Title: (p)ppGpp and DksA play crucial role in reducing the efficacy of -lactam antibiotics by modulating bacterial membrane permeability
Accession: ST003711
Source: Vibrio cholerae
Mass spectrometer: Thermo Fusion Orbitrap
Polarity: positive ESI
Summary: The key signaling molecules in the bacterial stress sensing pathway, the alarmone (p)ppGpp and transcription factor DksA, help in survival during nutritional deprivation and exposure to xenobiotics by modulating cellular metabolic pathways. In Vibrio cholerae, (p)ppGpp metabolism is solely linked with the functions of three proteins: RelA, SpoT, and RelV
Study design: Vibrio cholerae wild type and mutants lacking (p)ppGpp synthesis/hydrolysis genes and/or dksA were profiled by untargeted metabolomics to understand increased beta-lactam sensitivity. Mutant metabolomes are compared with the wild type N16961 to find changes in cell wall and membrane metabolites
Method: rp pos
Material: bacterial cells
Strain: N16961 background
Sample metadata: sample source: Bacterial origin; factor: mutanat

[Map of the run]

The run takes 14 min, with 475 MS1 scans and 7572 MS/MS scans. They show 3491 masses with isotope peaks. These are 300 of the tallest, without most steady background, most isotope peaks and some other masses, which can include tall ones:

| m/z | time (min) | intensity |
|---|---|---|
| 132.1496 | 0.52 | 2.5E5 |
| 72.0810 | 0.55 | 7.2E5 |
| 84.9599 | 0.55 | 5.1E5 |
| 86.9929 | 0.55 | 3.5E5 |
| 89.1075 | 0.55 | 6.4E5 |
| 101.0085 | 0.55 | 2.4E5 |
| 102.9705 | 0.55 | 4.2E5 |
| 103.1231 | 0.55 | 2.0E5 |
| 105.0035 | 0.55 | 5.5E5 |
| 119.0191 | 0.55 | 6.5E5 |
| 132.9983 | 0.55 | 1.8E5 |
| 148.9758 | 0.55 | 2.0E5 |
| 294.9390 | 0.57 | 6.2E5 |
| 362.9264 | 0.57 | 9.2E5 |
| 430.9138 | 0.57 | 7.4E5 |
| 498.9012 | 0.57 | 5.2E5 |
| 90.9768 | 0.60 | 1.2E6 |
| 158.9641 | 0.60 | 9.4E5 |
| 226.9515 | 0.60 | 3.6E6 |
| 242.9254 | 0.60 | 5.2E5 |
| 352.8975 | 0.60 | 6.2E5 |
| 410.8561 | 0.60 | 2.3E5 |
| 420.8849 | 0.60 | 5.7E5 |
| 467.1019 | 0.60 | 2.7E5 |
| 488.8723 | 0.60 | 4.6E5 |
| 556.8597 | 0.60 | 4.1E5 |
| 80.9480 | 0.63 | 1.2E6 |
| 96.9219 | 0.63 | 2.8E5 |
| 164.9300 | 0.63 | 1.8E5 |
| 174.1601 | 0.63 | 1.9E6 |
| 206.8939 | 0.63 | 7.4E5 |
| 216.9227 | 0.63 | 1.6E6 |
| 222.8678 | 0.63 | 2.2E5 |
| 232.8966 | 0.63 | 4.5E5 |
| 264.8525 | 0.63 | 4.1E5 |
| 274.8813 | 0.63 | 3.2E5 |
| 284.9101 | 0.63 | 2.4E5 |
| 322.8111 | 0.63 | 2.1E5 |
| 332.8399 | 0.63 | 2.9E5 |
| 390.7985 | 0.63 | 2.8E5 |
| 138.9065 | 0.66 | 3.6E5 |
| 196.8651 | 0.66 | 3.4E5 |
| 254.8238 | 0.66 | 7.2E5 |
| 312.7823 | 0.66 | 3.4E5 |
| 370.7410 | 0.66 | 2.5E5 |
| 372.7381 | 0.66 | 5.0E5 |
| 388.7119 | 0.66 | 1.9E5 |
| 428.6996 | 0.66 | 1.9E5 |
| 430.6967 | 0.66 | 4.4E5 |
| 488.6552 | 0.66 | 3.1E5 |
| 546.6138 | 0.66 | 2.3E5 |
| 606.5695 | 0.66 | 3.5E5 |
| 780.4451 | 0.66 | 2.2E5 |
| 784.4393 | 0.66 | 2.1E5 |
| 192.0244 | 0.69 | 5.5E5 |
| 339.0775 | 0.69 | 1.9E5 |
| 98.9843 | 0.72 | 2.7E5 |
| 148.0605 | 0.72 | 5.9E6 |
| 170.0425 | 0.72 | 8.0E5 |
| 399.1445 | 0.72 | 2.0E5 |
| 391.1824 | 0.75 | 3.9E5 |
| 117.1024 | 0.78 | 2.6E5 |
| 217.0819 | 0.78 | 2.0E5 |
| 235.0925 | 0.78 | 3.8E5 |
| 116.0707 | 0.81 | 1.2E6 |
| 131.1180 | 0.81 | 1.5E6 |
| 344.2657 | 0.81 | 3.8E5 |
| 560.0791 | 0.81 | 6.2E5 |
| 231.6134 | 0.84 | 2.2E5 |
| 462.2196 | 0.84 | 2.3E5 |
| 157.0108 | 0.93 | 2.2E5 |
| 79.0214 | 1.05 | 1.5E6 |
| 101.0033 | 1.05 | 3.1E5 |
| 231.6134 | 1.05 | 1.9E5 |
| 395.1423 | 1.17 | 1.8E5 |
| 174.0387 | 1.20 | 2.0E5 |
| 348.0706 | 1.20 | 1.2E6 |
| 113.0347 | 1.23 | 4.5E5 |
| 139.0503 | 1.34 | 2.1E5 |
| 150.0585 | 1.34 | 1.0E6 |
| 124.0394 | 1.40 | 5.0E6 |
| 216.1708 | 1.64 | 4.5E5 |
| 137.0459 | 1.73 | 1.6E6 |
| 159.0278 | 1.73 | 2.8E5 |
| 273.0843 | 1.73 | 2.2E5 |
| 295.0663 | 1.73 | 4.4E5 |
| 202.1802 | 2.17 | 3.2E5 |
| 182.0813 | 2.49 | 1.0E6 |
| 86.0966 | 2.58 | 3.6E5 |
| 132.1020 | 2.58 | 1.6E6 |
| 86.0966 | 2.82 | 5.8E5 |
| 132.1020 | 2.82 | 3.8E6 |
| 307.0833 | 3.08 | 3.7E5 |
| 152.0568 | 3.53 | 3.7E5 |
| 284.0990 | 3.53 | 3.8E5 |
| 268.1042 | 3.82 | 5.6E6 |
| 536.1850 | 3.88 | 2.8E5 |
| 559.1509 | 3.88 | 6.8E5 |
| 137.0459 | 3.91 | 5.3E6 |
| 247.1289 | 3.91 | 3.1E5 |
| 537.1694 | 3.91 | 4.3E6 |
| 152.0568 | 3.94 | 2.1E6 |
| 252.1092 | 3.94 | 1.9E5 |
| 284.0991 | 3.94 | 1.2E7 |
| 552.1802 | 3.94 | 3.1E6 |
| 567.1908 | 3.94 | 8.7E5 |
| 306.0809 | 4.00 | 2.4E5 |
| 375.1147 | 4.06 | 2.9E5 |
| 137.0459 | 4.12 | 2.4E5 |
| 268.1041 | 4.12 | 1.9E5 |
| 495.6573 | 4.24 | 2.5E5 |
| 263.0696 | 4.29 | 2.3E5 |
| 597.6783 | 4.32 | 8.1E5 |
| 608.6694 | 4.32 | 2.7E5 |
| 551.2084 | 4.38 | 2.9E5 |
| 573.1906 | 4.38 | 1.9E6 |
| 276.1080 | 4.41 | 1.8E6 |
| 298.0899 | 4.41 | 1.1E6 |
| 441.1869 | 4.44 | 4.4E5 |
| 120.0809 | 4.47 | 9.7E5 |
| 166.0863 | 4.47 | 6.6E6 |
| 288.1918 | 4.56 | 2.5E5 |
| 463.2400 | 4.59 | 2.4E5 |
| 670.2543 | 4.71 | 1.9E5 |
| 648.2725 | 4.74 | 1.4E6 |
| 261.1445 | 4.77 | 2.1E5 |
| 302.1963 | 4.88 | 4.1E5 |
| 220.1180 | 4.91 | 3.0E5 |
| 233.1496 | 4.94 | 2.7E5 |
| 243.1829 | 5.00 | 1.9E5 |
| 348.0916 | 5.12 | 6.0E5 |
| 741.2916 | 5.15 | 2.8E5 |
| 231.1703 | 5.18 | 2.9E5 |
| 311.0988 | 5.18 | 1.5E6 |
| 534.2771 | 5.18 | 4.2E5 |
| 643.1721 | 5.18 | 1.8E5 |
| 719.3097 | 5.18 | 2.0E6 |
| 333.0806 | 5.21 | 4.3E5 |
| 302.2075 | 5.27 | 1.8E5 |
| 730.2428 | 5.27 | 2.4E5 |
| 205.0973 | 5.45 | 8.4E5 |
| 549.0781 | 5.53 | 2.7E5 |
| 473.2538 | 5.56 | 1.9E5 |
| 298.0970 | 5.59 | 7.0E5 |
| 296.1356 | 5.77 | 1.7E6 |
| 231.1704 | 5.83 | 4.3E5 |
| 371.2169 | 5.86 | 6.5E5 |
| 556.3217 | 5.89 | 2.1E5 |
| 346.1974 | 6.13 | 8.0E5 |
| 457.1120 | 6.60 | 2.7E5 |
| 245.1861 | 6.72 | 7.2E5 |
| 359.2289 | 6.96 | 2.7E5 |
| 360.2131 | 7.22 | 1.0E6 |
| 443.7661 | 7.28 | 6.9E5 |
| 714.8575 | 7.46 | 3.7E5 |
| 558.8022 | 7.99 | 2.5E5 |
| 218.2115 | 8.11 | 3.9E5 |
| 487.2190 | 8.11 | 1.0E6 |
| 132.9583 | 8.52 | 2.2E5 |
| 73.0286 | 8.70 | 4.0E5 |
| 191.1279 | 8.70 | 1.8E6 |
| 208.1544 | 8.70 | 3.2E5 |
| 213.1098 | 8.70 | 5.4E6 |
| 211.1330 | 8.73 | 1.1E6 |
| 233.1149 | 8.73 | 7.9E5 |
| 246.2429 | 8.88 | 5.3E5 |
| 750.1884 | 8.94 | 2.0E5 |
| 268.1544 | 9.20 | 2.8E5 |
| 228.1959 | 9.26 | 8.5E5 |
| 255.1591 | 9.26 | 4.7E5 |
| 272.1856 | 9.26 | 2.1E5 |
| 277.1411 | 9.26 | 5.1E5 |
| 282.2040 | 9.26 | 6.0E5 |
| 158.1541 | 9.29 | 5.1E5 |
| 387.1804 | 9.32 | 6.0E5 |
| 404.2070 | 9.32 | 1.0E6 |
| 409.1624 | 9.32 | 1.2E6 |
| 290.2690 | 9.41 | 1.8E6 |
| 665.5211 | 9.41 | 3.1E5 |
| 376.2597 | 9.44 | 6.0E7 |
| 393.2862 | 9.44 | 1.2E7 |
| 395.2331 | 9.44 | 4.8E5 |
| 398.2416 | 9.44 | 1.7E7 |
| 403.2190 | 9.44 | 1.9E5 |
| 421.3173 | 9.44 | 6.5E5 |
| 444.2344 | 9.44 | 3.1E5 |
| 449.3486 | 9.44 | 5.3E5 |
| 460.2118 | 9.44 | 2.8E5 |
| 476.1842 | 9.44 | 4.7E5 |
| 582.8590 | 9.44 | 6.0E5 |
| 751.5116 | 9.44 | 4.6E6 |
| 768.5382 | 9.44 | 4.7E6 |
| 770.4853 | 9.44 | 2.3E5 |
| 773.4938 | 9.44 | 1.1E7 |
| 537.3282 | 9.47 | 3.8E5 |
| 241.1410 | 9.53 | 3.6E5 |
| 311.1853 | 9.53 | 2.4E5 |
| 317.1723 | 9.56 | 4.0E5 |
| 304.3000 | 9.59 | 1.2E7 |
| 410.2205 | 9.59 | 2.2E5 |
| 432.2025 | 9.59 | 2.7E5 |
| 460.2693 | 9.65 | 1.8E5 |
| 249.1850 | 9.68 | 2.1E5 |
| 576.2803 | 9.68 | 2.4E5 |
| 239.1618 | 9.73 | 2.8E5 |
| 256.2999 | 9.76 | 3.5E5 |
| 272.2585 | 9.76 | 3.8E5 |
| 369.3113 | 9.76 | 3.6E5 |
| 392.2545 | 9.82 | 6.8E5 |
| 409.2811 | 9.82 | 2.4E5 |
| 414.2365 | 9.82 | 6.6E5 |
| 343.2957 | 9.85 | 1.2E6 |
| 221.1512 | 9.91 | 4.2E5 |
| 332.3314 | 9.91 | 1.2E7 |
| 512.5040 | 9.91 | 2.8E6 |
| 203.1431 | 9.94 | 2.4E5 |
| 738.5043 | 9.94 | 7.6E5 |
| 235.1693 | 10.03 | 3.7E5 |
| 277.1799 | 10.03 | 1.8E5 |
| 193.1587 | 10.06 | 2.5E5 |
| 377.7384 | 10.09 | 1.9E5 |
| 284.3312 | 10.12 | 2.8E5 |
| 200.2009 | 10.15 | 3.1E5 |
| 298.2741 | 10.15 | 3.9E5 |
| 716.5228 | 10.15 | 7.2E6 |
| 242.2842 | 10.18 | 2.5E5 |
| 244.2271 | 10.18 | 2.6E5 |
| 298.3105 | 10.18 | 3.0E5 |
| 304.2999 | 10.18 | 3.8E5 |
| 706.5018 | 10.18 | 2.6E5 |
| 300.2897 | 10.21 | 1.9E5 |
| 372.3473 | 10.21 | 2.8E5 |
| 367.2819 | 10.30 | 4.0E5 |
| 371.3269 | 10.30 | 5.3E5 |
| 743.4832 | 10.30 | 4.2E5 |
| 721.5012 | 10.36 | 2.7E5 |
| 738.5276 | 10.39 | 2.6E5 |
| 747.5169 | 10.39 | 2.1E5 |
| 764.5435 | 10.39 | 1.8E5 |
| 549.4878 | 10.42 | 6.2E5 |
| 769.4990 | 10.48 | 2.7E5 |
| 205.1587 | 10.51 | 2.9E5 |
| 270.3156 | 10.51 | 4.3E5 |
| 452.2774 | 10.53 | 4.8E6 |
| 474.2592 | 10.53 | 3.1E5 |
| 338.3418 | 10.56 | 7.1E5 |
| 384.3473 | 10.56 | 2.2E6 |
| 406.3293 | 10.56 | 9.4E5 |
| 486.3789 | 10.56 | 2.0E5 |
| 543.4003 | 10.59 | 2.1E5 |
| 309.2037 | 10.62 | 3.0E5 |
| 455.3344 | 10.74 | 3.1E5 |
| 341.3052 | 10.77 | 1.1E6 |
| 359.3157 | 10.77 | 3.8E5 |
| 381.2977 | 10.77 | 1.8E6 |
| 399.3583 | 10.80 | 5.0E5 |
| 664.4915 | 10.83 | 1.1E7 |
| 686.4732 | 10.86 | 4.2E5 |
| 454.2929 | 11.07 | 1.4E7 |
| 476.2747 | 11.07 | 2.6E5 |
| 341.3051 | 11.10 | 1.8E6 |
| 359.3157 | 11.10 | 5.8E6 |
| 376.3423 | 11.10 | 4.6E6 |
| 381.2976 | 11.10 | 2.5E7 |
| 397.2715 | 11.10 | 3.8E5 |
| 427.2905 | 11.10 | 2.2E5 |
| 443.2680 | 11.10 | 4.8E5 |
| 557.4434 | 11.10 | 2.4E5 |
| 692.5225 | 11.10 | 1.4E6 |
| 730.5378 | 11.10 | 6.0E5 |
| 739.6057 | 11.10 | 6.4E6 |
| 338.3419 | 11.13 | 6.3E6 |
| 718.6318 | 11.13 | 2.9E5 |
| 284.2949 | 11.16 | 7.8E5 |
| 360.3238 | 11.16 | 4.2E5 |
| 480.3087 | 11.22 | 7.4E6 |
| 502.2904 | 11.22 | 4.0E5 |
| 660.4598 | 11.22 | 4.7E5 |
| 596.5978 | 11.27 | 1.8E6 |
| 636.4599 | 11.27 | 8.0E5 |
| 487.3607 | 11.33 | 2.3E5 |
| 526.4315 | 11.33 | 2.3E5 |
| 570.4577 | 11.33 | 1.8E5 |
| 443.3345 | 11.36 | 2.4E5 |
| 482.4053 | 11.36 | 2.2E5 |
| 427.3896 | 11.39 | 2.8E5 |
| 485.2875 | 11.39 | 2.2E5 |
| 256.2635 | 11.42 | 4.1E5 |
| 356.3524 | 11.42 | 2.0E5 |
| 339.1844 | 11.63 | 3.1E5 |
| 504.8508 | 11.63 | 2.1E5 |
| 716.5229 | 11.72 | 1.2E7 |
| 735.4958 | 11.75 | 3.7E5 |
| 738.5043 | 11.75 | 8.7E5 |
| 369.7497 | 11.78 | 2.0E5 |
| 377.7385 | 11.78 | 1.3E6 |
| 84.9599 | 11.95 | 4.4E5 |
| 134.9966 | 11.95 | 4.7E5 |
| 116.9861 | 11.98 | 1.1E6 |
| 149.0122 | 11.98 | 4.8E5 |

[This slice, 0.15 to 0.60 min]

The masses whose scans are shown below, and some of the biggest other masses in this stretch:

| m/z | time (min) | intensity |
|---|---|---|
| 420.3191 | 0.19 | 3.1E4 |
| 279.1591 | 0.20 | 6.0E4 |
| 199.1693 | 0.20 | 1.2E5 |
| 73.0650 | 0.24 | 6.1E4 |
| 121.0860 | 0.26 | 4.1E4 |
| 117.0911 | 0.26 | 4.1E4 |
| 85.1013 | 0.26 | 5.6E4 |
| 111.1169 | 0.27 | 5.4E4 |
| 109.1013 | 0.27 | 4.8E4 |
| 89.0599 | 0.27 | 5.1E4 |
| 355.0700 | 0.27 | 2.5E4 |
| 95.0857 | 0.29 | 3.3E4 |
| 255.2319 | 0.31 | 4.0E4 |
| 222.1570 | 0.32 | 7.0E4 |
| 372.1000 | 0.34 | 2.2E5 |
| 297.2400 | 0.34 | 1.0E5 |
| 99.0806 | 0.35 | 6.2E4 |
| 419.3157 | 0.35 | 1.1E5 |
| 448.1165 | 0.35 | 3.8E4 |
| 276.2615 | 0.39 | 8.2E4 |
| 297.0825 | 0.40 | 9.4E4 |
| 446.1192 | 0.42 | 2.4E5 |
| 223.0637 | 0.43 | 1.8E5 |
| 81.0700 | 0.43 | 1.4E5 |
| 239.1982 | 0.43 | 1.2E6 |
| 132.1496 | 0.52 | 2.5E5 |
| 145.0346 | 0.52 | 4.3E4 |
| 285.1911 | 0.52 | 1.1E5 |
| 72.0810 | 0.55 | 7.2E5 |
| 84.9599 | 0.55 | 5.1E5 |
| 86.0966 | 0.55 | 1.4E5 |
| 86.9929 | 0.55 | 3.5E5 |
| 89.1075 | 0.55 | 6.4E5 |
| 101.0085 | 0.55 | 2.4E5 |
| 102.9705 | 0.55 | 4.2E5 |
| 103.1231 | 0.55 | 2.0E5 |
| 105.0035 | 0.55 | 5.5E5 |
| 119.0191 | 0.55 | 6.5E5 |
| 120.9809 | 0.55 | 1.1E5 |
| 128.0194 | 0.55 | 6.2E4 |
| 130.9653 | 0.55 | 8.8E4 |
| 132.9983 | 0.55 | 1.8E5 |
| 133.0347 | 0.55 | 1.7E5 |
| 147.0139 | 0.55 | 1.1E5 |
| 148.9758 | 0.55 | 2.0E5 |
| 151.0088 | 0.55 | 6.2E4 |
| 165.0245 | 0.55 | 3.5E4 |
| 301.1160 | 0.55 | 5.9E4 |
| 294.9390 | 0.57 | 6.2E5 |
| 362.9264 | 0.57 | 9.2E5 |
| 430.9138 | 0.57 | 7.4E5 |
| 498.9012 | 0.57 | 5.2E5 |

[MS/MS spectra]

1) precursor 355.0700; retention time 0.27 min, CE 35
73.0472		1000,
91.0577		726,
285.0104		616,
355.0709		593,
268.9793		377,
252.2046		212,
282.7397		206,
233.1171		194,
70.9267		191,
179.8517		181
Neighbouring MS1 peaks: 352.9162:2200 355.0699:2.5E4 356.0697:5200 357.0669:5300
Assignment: Likely siloxane background ion.

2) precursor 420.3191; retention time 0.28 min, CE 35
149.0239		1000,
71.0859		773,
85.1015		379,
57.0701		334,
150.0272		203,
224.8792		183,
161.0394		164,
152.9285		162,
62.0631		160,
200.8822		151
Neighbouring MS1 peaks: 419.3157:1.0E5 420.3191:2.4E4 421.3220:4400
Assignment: [M+H]+ of C26H42O4; a weak lead is Diisononyl phthalate, CC(C)CCCCCCOC(=O)c1ccccc1C(=O)OCCCCCCC(C)C or something close to it. Likely class: Benzene and substituted derivatives. The selected precursor is its M+1 isotope peak.

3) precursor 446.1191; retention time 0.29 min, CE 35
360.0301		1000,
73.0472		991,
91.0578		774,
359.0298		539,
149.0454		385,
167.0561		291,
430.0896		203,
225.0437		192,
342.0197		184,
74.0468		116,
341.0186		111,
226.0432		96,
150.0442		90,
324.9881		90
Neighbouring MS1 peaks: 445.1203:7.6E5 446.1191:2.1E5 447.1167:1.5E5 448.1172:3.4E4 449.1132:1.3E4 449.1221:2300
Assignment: Likely siloxane background ion.

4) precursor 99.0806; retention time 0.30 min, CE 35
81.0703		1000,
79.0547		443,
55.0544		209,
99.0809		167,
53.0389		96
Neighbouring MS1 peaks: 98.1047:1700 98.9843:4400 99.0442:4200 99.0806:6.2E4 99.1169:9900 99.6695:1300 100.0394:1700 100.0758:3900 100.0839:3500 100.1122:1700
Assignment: Likely formula C6H10O ([M+H]+, ion C6H11O+).
Peaks: 53.0389: C4H5+ loss of C2H6O; 55.0544: C4H7+ loss of C2H4O; 81.0703: C6H9+ loss of H2O; 99.0809: precursor
Candidates for C6H10O [M+H]+, with the chance of each: Cyclohexanone, O=C1CCCCC1: 21%; 3-methylcyclopentanone, CC1CCC(=O)C1: 8%; 4-hexen-3-one, CC=CC(=O)CC: 7%; not listed: 64%

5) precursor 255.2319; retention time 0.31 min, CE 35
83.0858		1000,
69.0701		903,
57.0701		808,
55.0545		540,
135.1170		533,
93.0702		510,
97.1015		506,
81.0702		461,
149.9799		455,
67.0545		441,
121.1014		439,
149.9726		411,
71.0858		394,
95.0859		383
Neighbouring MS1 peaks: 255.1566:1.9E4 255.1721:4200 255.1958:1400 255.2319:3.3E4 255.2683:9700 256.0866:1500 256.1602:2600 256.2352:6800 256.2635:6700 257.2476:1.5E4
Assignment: A weak lead: FA 16:1, C16H30O2, [M+H]+. The spectrum may be mixed.
Peaks: 55.0545: C4H7+; 57.0701: C4H9+ loss of C12H22O2; 67.0545: C5H7+ loss of C11H24O2; 69.0701: C5H9+ loss of C11H22O2; 71.0858: C5H11+ loss of C11H20O2; 81.0702: C6H9+ loss of C10H22O2; 83.0858: C6H11+ loss of C10H20O2; 93.0702: C7H9+; 95.0859: C7H11+ loss of C9H20O2; 97.1015: C7H13+ loss of C9H18O2; 121.1014: C9H13+; 135.1170: C10H15+

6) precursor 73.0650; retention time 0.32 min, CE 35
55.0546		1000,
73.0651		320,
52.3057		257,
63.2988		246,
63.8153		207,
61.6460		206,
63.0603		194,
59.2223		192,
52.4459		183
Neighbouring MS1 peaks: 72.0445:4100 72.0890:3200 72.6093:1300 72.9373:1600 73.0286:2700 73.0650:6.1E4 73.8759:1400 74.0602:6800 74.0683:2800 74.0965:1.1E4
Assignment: Ion formula C4H9O+; adduct and structure open. Much of the strong signal is not assigned to this ion.

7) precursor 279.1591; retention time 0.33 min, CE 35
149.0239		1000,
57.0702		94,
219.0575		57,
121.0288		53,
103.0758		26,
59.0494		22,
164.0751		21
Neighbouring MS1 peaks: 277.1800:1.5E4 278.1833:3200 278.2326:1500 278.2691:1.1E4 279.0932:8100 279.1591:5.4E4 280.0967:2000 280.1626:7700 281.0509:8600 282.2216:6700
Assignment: [M+H]+ of C16H22O4; probably Dibutyl phthalate, CCCCOC(=O)c1ccccc1C(=O)OCCCC or a near isomer. Likely class: Benzene and substituted derivatives.
Peaks: 57.0702: C4H9+; 121.0288: C7H5O2+ loss of C9H18O2; 149.0239: C8H5O3+ loss of C8H18O

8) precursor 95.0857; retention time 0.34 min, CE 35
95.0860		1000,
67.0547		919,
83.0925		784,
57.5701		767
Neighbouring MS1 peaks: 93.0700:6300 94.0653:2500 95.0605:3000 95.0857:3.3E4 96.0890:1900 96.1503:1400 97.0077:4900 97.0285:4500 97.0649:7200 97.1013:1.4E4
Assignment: Ion formula probably C7H11+. This scan alone may not settle the call.

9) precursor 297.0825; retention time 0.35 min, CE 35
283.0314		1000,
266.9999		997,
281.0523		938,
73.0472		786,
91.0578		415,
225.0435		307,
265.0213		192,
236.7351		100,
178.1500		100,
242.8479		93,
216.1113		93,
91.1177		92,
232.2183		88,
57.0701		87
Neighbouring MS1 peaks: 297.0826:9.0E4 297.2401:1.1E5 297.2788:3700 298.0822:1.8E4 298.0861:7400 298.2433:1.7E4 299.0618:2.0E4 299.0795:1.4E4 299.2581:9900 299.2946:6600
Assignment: Low-mass fragments fit 57.0701 C4H9+. The spectrum may be mixed.

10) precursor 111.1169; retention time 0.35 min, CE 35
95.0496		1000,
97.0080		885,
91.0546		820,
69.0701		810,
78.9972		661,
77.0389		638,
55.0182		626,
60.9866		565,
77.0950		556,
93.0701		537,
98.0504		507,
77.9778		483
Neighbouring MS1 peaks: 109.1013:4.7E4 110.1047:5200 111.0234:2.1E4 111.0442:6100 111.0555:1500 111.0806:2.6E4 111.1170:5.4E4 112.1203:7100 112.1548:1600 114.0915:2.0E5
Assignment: Ion formula C8H15+; adduct and structure open. Much of the strong signal is not assigned to this ion. The spectrum may be mixed.

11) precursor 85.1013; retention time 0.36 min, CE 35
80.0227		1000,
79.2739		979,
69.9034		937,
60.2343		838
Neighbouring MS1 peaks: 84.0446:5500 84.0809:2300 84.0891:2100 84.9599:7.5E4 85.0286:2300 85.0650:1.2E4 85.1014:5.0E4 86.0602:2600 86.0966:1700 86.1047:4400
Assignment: Ion formula C6H13+; adduct and structure open. This scan alone may not settle the call. Much of the strong signal is not assigned to this ion. The spectrum may be mixed.

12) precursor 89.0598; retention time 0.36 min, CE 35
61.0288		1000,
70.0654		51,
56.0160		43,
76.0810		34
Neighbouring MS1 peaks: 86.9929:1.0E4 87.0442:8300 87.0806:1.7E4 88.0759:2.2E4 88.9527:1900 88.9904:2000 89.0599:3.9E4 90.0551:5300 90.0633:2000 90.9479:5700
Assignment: Likely formula C4H8O2 ([M+H]+, ion C4H9O2+).
Peaks: 61.0288: C2H5O2+ loss of C2H4
Candidates for C4H8O2 [M+H]+, with the chance of each: Ethyl acetate, CCOC(C)=O: 32%; Isopropyl formate, CC(C)OC=O: 8%; 1,3-Dioxane, C1COCOC1: 4%; not listed: 56%

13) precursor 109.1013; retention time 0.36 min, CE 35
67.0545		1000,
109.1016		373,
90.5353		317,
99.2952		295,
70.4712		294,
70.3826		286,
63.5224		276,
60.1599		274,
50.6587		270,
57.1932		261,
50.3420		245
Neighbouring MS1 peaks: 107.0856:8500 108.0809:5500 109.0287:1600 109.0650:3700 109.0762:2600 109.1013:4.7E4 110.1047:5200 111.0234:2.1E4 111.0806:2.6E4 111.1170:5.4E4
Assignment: Ion formula C8H13+; adduct and structure open. This scan alone may not settle the call. Much of the strong signal is not assigned to this ion.

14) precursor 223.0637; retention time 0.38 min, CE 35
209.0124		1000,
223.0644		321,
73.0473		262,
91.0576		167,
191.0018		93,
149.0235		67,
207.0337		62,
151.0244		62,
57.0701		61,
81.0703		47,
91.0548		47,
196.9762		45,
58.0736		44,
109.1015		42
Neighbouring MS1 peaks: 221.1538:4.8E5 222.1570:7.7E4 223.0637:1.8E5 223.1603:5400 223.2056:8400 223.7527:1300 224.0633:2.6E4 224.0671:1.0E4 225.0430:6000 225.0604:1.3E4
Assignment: Likely metal adduct ion.

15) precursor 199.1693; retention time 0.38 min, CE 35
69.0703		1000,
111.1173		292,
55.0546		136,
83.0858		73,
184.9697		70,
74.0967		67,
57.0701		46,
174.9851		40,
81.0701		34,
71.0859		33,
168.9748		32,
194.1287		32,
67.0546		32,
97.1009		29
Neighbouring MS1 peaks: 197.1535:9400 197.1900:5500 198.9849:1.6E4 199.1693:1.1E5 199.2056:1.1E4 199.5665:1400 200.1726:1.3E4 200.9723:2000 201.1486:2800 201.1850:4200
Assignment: Likely formula C12H22O2 ([M+H]+, ion C12H23O2+).
Peaks: 55.0546: C4H7+ loss of C8H16O2; 57.0701: C4H9+ loss of C8H14O2; 69.0703: C5H9+ loss of C7H14O2; 83.0858: C6H11+ loss of C6H12O2; 111.1173: C8H15+ loss of C4H8O2

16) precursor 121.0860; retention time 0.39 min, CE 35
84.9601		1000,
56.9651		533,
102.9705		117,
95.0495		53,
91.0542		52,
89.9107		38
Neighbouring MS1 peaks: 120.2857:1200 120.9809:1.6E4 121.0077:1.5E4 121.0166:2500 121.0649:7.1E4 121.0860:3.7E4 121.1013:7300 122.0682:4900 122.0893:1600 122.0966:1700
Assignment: Ion formula probably C5H13O3+. Another ion of the same compound would help confirm this. Much of the strong signal is not assigned to this ion. The spectrum may be mixed.

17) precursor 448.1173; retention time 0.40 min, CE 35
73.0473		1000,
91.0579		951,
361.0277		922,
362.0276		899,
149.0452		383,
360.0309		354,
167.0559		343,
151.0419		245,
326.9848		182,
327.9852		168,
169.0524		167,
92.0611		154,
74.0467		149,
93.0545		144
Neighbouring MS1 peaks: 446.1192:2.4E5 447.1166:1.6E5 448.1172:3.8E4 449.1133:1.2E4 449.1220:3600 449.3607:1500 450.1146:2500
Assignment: Likely metal adduct ion.

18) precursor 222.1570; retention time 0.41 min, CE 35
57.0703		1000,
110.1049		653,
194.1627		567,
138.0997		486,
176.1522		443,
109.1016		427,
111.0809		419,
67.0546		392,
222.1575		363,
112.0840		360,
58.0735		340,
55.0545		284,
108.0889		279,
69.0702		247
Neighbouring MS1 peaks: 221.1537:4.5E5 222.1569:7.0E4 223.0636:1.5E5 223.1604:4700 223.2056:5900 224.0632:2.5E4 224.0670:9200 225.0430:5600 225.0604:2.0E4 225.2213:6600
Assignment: Ion formula C14H21O2+; adduct and structure open. The selected precursor is its M+1 isotope peak.

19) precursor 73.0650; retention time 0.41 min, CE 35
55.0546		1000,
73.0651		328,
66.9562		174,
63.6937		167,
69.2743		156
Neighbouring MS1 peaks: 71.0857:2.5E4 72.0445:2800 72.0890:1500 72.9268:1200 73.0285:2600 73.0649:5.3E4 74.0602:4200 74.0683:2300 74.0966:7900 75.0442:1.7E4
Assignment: Ion formula C4H9O+; adduct and structure open. This scan alone may not settle the call.
Peaks: 55.0546: C4H7+ loss of H2O; 73.0651: precursor
Candidates for C4H8O [M+H]+, with the chance of each: 2-methylpropanal, CC(C)C=O: 13%; Butanone, CCC(C)=O: 6%; Butanal, CCCC=O: 3%; not listed: 78%

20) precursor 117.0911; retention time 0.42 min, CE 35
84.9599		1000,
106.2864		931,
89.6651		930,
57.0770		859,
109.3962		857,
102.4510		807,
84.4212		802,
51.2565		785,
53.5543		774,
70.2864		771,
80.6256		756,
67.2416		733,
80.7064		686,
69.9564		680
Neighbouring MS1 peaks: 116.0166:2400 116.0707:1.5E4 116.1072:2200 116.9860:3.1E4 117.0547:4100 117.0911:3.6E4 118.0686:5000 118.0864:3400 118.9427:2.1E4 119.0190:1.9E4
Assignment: Likely formula C6H12O2 ([M+H]+, ion C6H13O2+). Much of the strong signal is not assigned to this ion. The spectrum may be mixed.

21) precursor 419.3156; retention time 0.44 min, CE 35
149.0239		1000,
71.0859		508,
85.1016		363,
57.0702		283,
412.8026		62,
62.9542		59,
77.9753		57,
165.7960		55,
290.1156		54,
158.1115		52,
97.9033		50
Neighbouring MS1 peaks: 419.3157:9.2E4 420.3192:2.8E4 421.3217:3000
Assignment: Tentative formulas, best first: C26H43O4+, score 0.81. Top candidate: [M+H]+ of C26H42O4. Assuming C26H43O4+: fragment formulas: 149.0239 C8H5O3+, 85.1016 C6H13+, 71.0859 C5H11+, 57.0702 C4H9+.

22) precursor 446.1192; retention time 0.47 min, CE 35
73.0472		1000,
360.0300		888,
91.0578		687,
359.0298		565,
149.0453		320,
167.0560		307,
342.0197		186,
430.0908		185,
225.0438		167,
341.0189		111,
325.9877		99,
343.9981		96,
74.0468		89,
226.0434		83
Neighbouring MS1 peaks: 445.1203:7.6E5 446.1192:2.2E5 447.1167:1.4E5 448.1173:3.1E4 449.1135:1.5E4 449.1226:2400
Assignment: Likely siloxane background ion.

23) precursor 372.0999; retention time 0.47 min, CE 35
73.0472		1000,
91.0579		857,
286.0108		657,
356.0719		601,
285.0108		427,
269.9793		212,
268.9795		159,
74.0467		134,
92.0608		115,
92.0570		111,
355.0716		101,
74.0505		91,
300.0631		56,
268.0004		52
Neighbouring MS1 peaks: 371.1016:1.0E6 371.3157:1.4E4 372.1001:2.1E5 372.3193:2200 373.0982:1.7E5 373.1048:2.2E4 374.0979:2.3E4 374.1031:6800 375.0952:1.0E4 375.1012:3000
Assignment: Likely metal adduct ion. This scan alone may not settle the call.

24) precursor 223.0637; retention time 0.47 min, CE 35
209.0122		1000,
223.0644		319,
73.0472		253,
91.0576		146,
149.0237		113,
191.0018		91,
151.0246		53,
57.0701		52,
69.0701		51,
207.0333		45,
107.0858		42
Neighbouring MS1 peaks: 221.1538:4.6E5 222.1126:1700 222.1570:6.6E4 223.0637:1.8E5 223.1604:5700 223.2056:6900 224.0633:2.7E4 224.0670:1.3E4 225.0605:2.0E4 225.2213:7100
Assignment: Likely metal adduct ion.

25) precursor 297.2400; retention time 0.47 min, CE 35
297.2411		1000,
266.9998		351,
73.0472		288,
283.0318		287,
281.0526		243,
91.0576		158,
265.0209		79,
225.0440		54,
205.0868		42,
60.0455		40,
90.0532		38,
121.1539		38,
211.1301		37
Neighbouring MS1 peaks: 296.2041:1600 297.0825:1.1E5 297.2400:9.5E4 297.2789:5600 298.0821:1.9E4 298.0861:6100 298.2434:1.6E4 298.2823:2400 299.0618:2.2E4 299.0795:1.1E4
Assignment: Ion formula C16H34NaO3+; adduct and structure open. Another ion of the same compound would help confirm this. Much of the strong signal is not assigned to this ion. The spectrum may be mixed.

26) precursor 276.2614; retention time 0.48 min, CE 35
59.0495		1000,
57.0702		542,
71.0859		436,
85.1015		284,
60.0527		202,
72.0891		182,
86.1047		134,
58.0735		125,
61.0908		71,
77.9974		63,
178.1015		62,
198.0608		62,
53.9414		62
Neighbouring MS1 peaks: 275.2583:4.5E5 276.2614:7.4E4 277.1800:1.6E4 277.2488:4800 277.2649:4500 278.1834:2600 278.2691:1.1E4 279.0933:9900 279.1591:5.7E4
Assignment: Likely formula C16H34O3 ([M+H]+, ion C16H35O3+). The selected precursor is its M+1 isotope peak.

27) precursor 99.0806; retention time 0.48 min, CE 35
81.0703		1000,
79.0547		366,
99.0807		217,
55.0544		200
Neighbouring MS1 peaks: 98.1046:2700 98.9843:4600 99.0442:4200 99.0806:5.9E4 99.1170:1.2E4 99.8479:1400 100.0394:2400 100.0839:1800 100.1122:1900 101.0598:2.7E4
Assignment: Likely formula C6H10O ([M+H]+, ion C6H11O+).
Peaks: 55.0544: C4H7+ loss of C2H4O; 81.0703: C6H9+ loss of H2O; 99.0807: precursor
Candidates for C6H10O [M+H]+, with the chance of each: Cyclohexanone, O=C1CCCCC1: 21%; 3-methylcyclopentanone, CC1CCC(=O)C1: 8%; 4-hexen-3-one, CC=CC(=O)CC: 7%; not listed: 64%

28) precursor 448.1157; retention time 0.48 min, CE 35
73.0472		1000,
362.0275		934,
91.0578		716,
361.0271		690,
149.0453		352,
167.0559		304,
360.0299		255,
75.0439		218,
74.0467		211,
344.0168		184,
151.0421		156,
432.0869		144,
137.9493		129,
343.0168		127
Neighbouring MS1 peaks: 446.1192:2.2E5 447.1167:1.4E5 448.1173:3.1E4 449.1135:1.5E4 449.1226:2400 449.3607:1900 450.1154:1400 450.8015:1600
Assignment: Likely metal adduct ion.

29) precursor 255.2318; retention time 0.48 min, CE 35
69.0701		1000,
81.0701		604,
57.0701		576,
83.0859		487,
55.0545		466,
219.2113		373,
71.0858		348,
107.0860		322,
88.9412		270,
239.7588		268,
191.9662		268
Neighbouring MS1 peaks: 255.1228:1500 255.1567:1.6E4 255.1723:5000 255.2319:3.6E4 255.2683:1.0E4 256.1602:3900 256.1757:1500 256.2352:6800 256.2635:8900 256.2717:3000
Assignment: Ion formula C16H31O2+; adduct and structure open. This scan alone may not settle the call.
Peaks: 55.0545: C4H7+; 57.0701: C4H9+ loss of C12H22O2; 69.0701: C5H9+ loss of C11H22O2; 71.0858: C5H11+ loss of C11H20O2; 81.0701: C6H9+ loss of C10H22O2; 83.0859: C6H11+ loss of C10H20O2; 107.0860: C8H11+; 219.2113: C16H27+ loss of 2 H2O

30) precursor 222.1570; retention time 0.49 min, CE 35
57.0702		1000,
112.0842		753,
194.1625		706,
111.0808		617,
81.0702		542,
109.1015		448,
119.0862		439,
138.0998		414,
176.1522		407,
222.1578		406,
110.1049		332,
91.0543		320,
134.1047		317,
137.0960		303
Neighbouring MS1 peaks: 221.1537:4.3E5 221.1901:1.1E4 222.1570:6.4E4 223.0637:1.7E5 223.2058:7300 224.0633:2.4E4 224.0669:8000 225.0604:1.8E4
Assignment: Ion formula C14H21O2+; adduct and structure open. The selected precursor is its M+1 isotope peak.

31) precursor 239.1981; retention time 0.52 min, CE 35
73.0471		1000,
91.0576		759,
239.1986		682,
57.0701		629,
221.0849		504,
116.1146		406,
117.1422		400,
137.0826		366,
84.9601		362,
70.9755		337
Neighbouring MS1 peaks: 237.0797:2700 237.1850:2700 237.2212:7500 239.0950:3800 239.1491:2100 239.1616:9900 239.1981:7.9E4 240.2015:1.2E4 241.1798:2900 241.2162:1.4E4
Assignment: Likely siloxane background ion.

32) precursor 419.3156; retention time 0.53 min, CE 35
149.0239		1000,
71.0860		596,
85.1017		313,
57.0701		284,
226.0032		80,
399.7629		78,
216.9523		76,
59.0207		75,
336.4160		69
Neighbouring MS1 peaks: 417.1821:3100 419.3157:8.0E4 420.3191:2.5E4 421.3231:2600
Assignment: Tentative formulas, best first: C26H43O4+, score 0.84. Top candidate: [M+H]+ of C26H42O4. Assuming C26H43O4+: peaks explained: 149.0239 C8H5O3+, 85.1017 C6H13+, 71.0860 C5H11+, 57.0701 C4H9+.

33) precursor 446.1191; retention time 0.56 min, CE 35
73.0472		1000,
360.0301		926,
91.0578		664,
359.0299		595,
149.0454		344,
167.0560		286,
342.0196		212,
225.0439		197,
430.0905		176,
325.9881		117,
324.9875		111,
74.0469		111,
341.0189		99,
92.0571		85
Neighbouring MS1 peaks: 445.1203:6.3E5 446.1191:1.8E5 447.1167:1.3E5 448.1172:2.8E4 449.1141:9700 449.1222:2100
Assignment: Likely siloxane background ion.

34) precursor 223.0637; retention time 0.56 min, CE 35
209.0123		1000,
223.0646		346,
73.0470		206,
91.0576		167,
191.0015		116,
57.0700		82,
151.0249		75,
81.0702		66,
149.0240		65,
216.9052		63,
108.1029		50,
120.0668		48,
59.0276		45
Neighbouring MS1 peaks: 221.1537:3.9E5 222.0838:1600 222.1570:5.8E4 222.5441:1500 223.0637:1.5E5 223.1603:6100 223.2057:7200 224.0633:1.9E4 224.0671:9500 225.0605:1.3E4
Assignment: Likely metal adduct ion.

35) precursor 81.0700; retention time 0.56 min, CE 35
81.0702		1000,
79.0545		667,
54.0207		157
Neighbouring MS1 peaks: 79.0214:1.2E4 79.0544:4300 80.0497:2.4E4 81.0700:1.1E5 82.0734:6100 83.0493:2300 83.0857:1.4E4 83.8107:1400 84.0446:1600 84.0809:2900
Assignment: Ion formula C6H9+; adduct and structure open. This scan alone may not settle the call.

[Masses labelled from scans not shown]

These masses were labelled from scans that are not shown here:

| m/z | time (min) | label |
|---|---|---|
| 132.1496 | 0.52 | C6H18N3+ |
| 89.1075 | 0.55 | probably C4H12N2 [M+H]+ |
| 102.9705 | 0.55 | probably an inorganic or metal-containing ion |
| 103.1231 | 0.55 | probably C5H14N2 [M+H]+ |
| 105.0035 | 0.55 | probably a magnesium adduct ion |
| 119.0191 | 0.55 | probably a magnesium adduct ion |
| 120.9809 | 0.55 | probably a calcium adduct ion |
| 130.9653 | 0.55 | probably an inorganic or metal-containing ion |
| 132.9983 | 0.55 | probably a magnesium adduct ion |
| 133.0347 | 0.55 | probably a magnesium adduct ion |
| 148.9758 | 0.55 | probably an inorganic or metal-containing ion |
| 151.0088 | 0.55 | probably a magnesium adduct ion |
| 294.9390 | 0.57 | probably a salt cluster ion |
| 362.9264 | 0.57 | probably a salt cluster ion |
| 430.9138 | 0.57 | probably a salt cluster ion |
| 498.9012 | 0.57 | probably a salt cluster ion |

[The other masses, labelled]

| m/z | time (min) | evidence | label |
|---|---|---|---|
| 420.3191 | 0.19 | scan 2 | perhaps an isotope peak of C26H43O4+ |
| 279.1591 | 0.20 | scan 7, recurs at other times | likely Dibutyl phthalate or an isomer, C16H22O4 [M+H]+, usually a lab contaminant (perhaps background, or a peak's tail) |
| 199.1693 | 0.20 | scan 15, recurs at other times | probably C12H22O2 [M+H]+ (perhaps background, or a peak's tail) |
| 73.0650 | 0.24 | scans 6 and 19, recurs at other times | probably C4H9O+ (the spectrum may be mixed) (perhaps background, or a peak's tail) |
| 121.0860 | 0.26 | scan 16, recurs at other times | tentatively C5H13O3+ (the spectrum may be mixed) (perhaps background, or a peak's tail) |
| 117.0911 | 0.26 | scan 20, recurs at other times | probably C6H12O2 [M+H]+ (the spectrum may be mixed) (perhaps background, or a peak's tail) |
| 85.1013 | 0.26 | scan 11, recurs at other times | probably C6H13+ (the spectrum may be mixed) (perhaps background, or a peak's tail) |
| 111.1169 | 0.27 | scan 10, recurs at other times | probably C8H15+ (the spectrum may be mixed) (perhaps background, or a peak's tail) |
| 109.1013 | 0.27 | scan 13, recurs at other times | probably C8H13+ (the spectrum may be mixed) (perhaps background, or a peak's tail) |
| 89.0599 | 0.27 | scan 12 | probably C4H8O2 [M+H]+ |
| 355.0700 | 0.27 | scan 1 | probably a siloxane background ion |
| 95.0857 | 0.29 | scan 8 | tentatively C7H11+ |
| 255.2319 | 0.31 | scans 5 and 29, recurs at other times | tentatively FA 16:1, C16H30O2 [M+H]+ (the spectrum may be mixed) (perhaps background, or a peak's tail) |
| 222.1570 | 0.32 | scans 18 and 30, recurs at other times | perhaps an isotope peak of C14H21O2+ (perhaps background, or a peak's tail) |
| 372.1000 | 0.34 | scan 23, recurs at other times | probably a metal adduct ion (perhaps background, or a peak's tail) |
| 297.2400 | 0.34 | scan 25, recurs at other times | probably C16H34NaO3+ (the spectrum may be mixed) (perhaps background, or a peak's tail) |
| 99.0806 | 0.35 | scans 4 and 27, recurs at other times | probably C6H10O [M+H]+ (perhaps background, or a peak's tail) |
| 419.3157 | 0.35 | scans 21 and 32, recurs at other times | unknown (perhaps background, or a peak's tail) |
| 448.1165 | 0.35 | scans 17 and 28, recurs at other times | probably a metal adduct ion (perhaps background, or a peak's tail) |
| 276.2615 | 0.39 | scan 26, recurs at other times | perhaps an isotope peak of C16H35O3+ (perhaps background, or a peak's tail) |
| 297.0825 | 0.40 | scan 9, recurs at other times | unknown (perhaps background, or a peak's tail) |
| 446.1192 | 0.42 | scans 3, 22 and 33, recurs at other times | probably a siloxane background ion (perhaps background, or a peak's tail) |
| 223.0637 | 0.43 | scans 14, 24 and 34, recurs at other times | probably a metal adduct ion (perhaps background, or a peak's tail) |
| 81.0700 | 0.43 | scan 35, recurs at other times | probably C6H9+ (perhaps background, or a peak's tail) |
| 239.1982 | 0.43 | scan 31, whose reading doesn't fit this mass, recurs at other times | unknown (perhaps background, or a peak's tail) |
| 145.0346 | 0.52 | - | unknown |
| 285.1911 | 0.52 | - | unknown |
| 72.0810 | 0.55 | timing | probably [M+H-NH3]+ of the molecule that gives 89.1075 (C4H12N2) |
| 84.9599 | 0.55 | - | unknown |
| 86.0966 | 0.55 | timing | probably [M+H-NH3]+ of the molecule that gives 103.1231 (C5H14N2) |
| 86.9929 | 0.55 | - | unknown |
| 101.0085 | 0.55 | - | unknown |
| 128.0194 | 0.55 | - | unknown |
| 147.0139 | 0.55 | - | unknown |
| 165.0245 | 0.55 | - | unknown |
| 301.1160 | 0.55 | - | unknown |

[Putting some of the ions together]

- At 0.55 min, 2 masses probably come from one molecule, C4H12N2: 89.1075 [M+H]+ and 72.0810 [M+H-NH3]+.
- At 0.55 min, 2 masses probably come from one molecule, C5H14N2: 103.1231 [M+H]+ and 86.0966 [M+H-NH3]+.